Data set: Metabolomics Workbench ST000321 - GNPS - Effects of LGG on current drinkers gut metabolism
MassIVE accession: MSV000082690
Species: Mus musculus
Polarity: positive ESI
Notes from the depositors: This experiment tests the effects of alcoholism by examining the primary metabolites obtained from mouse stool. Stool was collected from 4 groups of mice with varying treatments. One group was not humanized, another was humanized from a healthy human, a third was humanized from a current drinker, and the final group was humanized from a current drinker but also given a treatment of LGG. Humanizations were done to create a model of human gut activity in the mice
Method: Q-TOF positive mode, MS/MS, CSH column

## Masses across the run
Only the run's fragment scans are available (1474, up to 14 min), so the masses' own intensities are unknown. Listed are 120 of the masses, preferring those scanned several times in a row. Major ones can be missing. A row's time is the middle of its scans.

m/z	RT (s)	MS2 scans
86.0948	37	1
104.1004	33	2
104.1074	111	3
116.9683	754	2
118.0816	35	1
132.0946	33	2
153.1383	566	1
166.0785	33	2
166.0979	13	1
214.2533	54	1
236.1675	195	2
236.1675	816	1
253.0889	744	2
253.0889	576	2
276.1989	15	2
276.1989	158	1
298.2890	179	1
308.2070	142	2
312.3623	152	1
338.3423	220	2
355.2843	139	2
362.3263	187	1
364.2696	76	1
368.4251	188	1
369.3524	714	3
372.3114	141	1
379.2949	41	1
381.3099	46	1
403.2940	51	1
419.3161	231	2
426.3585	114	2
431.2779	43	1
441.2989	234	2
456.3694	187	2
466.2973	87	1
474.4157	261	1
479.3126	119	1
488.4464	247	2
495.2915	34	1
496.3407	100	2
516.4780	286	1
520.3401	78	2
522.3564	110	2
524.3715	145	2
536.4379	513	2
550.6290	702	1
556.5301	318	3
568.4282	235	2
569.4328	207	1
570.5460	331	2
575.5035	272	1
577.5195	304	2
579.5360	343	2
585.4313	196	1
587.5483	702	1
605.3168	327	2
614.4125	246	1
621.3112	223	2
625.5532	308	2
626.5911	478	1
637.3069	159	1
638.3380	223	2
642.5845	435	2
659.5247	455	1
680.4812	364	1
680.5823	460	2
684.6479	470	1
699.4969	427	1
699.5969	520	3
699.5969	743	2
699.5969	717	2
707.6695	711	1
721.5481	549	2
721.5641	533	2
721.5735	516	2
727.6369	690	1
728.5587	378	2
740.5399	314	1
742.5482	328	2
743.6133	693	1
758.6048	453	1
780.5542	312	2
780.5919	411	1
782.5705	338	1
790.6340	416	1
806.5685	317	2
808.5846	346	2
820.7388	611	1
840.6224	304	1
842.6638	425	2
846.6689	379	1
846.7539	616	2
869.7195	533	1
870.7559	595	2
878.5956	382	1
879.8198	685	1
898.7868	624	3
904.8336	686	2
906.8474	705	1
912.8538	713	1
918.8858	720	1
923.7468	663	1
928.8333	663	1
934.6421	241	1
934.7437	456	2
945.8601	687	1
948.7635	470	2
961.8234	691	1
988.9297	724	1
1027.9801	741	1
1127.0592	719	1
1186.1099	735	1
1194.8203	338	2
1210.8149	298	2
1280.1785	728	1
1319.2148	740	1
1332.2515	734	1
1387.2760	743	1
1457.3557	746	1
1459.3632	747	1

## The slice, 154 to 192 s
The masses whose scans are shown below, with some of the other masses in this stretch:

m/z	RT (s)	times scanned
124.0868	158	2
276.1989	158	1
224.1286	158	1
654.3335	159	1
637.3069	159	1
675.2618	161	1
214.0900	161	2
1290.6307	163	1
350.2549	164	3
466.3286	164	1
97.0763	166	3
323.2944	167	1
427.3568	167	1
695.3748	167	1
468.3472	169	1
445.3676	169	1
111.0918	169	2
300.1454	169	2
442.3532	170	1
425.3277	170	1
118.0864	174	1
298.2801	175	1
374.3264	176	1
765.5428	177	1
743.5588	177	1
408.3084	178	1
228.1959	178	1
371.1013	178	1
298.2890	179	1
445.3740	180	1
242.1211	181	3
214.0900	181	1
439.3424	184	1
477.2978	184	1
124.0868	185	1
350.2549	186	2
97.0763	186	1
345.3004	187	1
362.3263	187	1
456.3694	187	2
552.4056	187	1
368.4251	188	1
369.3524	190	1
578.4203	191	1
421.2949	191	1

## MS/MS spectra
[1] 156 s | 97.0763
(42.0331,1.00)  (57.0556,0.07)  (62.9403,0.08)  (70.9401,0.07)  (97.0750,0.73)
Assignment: Ion C5H9N2+, likely [M+H]+ of C5H8N2; structure open.
Chance of each structure for C5H8N2 [M+H]+:
4-iminopentanenitrile, CC(=N)CCC#N: 0.06
3,5-Dimethylpyrazole, Cc1cc(C)[nH]n1: 0.04
other: 0.90
Peaks:
42.0331 = C2H4N+ loss of C3H5N
97.0750 = C5H9N2+ (precursor)

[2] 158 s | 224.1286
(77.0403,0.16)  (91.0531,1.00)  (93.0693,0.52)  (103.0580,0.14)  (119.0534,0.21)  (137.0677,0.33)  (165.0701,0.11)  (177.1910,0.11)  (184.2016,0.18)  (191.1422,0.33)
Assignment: The ion is C12H18NO3+. Some main peaks are unassigned, so the spectrum may be mixed.

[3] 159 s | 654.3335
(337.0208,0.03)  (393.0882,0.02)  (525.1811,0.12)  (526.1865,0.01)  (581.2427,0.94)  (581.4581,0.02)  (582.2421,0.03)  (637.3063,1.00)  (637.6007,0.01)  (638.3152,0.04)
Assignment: Ion formula probably C33H54NO8P2+. The call may need more than this one scan.
Chance of each structure for C33H50O8P2 [M+NH4]+:
CC(C)(C)c1ccc(OP2(=O)OCC3(CO2)COP(=O)(Oc2ccc(C(C)(C)C)cc2C(C)(C)C)OC3)c(C(C)(C)C)c1: 0.30
other: 0.70
Peaks:
525.1811 = C25H35O8P2+
581.2427 = C29H43O8P2+ loss of C4H11N
637.3063 = C33H51O8P2+ loss of NH3

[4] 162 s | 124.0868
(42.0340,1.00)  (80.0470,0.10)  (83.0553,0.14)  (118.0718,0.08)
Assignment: Ion C6H10N3+, likely [M+H]+ of C6H9N3; structure open.
Chance of each structure for C6H9N3 [M+H]+:
2,4,6-trimethyl-1,3,5-triazine, Cc1nc(C)nc(C)n1: 0.18
other: 0.82
Peaks:
42.0340 = C2H4N+ loss of C4H6N2

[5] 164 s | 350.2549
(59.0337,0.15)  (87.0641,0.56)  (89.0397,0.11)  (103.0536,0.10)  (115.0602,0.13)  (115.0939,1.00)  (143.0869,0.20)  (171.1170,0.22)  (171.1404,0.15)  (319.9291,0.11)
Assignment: By mass alone: 171.1170 C13H15+, 103.0536 C8H7+.

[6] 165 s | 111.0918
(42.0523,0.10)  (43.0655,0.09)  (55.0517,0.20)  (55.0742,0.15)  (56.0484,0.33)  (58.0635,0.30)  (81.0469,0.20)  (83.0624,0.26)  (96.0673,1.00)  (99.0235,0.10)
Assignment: The ion is C6H11N2+. Likely class: Azoles.
Peaks:
56.0484 = C3H6N+ loss of C3H5N

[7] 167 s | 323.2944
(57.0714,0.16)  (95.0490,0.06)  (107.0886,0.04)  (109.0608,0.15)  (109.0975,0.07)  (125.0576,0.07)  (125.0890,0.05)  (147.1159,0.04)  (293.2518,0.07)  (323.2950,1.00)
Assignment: By mass alone: 95.0490 C6H7O+.

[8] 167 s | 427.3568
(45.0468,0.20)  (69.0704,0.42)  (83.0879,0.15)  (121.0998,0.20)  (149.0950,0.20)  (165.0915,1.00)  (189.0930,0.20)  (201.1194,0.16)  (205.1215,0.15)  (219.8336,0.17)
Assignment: Ion formula probably C29H47O2+. Likely class: Prenol lipids.
Chance of each structure for C29H46O2 [M+H]+:
CC(C)=CCCC(C)=CCCC(C)CCCC1(C)CCc2c(C)c(O)c(C)c(C)c2O1: 0.19
CC(C)=CCCC(C)=CCCC(C)=CCCC(C)CCc1c(C)c(O)c(C)c(C)c1O: 0.06
CC(C)=CCCC(C)CCCC(C)=CCCC1(C)CCc2c(C)c(O)c(C)c(C)c2O1 (in silico): 0.04
other: 0.71
Peaks:
69.0704 = C5H9+
149.0950 = C10H13O+
165.0915 = C10H13O2+
205.1215 = C13H17O2+

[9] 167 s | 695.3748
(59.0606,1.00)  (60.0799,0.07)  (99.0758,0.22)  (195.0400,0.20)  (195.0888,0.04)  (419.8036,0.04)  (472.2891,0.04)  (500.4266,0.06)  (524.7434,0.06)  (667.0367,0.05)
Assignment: By mass alone: 60.0799 C3H10N+, 59.0606 C2H7N2+.

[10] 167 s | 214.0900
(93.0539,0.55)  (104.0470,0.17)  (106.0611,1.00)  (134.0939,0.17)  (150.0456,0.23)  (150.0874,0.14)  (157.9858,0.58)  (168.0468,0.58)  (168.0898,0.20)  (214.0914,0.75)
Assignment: Mass differences fit C2H6O to 168.0468. By mass alone: 93.0539 C3H9O3+.

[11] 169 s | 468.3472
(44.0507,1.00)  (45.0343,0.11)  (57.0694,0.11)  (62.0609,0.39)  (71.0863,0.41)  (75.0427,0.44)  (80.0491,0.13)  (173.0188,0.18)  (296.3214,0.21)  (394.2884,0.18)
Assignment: By mass alone: 80.0491 C5H6N+, 57.0694 C4H9+.

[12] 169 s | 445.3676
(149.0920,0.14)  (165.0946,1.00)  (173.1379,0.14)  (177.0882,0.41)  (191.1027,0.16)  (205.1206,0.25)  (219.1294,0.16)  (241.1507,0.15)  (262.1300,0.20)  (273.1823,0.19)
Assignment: The ion is C29H49O3+. Some main peaks are unassigned, so the spectrum may be mixed.

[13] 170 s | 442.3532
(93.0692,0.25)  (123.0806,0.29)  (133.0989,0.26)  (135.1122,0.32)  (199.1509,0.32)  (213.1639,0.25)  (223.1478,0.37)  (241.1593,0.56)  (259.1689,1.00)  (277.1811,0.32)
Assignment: Ion formula probably C25H48NO5+. Some main peaks are unassigned, so the spectrum may be mixed.

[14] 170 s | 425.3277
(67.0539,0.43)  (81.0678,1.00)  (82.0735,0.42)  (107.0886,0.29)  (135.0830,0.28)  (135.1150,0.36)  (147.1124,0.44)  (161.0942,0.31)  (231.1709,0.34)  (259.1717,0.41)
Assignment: Ion formula probably C25H45O5+. Some main peaks are unassigned, so the spectrum may be mixed.

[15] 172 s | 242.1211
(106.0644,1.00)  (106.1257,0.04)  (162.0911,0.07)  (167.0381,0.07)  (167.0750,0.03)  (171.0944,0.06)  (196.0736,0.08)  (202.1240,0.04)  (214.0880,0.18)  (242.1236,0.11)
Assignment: Ion formula probably C12H20NO2S+. A better scan would help confirm this.
Peaks:
106.0644 = C7H8N+
162.0911 = C10H12NO+

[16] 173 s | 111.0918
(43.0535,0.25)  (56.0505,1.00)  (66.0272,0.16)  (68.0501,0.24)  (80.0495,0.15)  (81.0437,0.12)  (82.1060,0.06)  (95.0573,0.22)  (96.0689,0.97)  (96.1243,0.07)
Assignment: The ion is C6H11N2+. Likely class: Azoles.
Peaks:
43.0535 = C3H7+ loss of C3H4N2
68.0501 = C4H6N+ loss of C2H5N
80.0495 = C5H6N+ loss of CH5N
81.0437 = C4H5N2+ loss of C2H6

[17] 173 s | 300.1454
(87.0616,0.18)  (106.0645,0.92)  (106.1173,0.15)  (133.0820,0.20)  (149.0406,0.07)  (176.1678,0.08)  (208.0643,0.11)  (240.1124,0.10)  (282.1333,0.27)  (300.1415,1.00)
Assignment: Tentative formulas, best first: C14H22NO6+, score 0.16. Mass differences fit H2O to 282.1333. By mass alone: 106.0645 C7H8N+.

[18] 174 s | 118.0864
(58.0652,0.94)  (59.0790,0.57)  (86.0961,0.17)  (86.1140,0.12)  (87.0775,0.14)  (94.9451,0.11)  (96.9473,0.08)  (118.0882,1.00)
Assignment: Mass differences fit C2H4O2 to 58.0652. By mass alone: 86.0961 C5H12N+, 58.0652 C3H8N+. Possible markers: 86.0961 (leucine or isoleucine immonium).

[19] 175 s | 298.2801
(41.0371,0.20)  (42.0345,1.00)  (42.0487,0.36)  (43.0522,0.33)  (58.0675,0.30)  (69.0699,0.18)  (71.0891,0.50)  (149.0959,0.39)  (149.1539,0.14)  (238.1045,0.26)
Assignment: By mass alone: 69.0699 C5H9+, 42.0345 C2H4N+.

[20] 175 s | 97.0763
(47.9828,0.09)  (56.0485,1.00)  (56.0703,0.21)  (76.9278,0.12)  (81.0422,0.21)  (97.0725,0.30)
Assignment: The ion is C5H9N2+. A better scan would help confirm this.
Peaks:
56.0485 = C3H6N+ loss of C2H3N

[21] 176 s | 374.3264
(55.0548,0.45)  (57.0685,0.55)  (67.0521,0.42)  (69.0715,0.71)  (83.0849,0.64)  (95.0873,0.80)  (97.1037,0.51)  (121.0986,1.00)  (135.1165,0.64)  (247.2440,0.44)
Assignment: The ion is C21H44NO4+. A better scan would help confirm this.

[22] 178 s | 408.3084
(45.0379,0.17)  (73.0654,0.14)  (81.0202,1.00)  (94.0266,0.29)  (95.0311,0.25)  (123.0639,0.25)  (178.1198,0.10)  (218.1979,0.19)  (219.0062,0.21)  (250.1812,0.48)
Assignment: By mass alone: 73.0654 C4H9O+.

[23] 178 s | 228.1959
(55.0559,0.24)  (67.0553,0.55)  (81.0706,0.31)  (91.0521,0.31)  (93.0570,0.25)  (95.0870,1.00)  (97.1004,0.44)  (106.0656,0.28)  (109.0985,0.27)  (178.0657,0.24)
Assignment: Ion formula probably C13H26NO2+.

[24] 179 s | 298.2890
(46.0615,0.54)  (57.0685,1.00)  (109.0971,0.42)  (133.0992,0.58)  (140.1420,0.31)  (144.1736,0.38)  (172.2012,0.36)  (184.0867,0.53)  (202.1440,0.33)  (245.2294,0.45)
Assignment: Unassigned.

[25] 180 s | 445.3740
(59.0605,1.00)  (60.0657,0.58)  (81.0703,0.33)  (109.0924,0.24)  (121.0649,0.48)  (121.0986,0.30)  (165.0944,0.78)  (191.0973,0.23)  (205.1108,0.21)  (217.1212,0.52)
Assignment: By mass alone: 121.0649 C8H9O+, 81.0703 C6H9+, 59.0605 C2H7N2+.

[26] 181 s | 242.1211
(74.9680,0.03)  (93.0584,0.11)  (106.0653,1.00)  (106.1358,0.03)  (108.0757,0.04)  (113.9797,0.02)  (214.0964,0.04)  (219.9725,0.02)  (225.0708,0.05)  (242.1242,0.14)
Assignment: Ion formula probably C12H20NO2S+. A better scan would help confirm this.
Peaks:
106.0653 = C7H8N+

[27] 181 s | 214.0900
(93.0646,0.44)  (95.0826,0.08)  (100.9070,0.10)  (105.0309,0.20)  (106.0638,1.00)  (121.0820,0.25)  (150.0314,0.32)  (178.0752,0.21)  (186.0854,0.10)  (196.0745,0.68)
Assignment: The ion is C10H16NO2S+. A better scan would help confirm this. Some main peaks are unassigned, so the spectrum may be mixed.

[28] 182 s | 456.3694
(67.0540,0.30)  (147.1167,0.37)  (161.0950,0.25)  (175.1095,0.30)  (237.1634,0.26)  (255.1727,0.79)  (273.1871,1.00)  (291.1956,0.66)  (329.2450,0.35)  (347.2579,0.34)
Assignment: By mass alone: 147.1167 C11H15+, 67.0540 C5H7+.

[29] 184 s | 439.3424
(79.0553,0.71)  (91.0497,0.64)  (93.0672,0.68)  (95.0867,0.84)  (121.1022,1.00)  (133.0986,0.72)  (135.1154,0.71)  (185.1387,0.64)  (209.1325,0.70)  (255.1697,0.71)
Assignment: Unknown.

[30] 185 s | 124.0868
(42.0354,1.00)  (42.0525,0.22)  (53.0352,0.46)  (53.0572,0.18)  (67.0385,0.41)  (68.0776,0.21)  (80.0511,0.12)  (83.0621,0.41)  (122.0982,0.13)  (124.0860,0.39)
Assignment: Ion formula probably C6H10N3+. Some main peaks are unassigned, so the spectrum may be mixed.

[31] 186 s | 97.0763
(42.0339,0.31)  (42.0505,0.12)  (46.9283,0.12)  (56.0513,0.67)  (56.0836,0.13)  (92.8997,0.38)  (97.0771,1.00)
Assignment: The ion is C5H9N2+. A better scan would help confirm this. Some main peaks are unassigned, so the spectrum may be mixed.

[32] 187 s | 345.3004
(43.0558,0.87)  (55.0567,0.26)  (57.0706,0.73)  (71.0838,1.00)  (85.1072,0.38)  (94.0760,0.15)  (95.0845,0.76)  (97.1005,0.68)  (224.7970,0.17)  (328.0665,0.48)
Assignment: Ion formula probably C20H41O4+. Some main peaks are unassigned, so the spectrum may be mixed.

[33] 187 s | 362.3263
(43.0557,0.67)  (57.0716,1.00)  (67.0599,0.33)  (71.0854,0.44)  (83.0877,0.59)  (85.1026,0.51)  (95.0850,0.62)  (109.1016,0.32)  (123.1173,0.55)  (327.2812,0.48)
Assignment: The ion is C20H44NO4+. Some main peaks are unassigned, so the spectrum may be mixed.

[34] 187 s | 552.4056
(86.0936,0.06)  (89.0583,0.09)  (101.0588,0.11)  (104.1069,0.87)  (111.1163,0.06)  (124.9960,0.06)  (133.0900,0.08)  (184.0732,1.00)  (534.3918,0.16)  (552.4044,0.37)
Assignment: Fragments are those of a lysophosphatidylcholine. Mass fits LPC 20:0, C28H58NO7P, as [M+H]+.
Peaks:
101.0588 = C5H9O2+
104.1069 = C5H14NO+
111.1163 = C8H15+
184.0732 = C5H15NO4P+
534.3918 = C28H57NO6P+ loss of H2O
552.4044 = C28H59NO7P+ (precursor)

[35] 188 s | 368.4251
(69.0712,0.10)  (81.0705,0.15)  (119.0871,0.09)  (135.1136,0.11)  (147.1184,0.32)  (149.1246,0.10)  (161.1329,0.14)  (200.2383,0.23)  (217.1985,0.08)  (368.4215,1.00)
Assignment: By mass alone: 161.1329 C12H17+.

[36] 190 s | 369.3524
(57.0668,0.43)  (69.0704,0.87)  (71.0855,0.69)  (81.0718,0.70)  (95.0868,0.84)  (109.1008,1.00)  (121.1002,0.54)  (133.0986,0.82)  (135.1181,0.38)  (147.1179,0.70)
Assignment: The ion is C27H45+.

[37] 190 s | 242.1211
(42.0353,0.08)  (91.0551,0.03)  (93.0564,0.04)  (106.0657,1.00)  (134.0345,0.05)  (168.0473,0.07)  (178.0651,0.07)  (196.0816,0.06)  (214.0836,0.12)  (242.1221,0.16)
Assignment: Ion formula probably C12H20NO2S+. The call may need more than this one scan.
Peaks:
106.0657 = C7H8N+
168.0473 = C8H10NOS+ loss of C4H10O
242.1221 = C12H20NO2S+ (precursor)

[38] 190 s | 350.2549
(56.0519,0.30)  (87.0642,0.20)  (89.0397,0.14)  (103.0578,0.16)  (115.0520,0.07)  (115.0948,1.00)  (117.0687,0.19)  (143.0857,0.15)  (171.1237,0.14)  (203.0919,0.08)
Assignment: By mass alone: 171.1237 C7H15N4O+, 143.0857 C11H11+.

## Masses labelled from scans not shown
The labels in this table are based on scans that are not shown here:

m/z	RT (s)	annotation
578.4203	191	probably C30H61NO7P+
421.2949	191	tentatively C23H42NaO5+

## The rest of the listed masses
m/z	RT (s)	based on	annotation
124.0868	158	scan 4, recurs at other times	probably C6H9N3 [M+H]+ (perhaps background, or a peak's tail)
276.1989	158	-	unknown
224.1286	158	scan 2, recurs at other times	probably C12H18NO3+ (the spectrum may be mixed) (perhaps background, or a peak's tail)
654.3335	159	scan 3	tentatively C33H54NO8P2+
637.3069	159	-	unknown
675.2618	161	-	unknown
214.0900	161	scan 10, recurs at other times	unknown (perhaps background, or a peak's tail)
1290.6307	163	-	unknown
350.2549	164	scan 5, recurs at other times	unknown (perhaps background, or a peak's tail)
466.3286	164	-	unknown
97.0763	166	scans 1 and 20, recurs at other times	probably C5H8N2 [M+H]+ (perhaps background, or a peak's tail)
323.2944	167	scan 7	unknown
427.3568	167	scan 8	tentatively C29H47O2+
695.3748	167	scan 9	unknown
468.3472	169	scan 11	unknown
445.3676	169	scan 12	probably C29H49O3+ (the spectrum may be mixed)
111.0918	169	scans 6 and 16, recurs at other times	C6H11N2+ (perhaps background, or a peak's tail)
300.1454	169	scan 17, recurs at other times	unknown (perhaps background, or a peak's tail)
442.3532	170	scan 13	tentatively C25H48NO5+ (the spectrum may be mixed)
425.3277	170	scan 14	tentatively C25H45O5+ (the spectrum may be mixed)
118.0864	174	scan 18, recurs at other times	unknown (perhaps background, or a peak's tail)
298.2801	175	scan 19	unknown
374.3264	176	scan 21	probably C21H44NO4+
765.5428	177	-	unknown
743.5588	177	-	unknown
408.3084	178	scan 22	unknown
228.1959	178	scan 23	tentatively C13H26NO2+
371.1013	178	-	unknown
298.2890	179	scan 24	unknown
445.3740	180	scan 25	unknown
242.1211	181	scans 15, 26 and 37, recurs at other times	tentatively C12H20NO2S+ (perhaps background, or a peak's tail)
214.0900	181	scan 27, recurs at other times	probably C10H16NO2S+ (the spectrum may be mixed) (perhaps background, or a peak's tail)
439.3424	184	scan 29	unknown
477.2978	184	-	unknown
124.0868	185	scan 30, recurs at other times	tentatively C6H10N3+ (the spectrum may be mixed) (perhaps background, or a peak's tail)
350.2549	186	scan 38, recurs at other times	unknown (perhaps background, or a peak's tail)
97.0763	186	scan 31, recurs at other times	probably C5H9N2+ (the spectrum may be mixed) (perhaps background, or a peak's tail)
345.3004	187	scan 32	tentatively C20H41O4+ (the spectrum may be mixed)
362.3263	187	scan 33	probably C20H44NO4+ (the spectrum may be mixed)
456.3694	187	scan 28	unknown
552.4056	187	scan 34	LPC 20:0, C28H58NO7P [M+H]+
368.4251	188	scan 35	unknown
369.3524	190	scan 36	probably C27H45+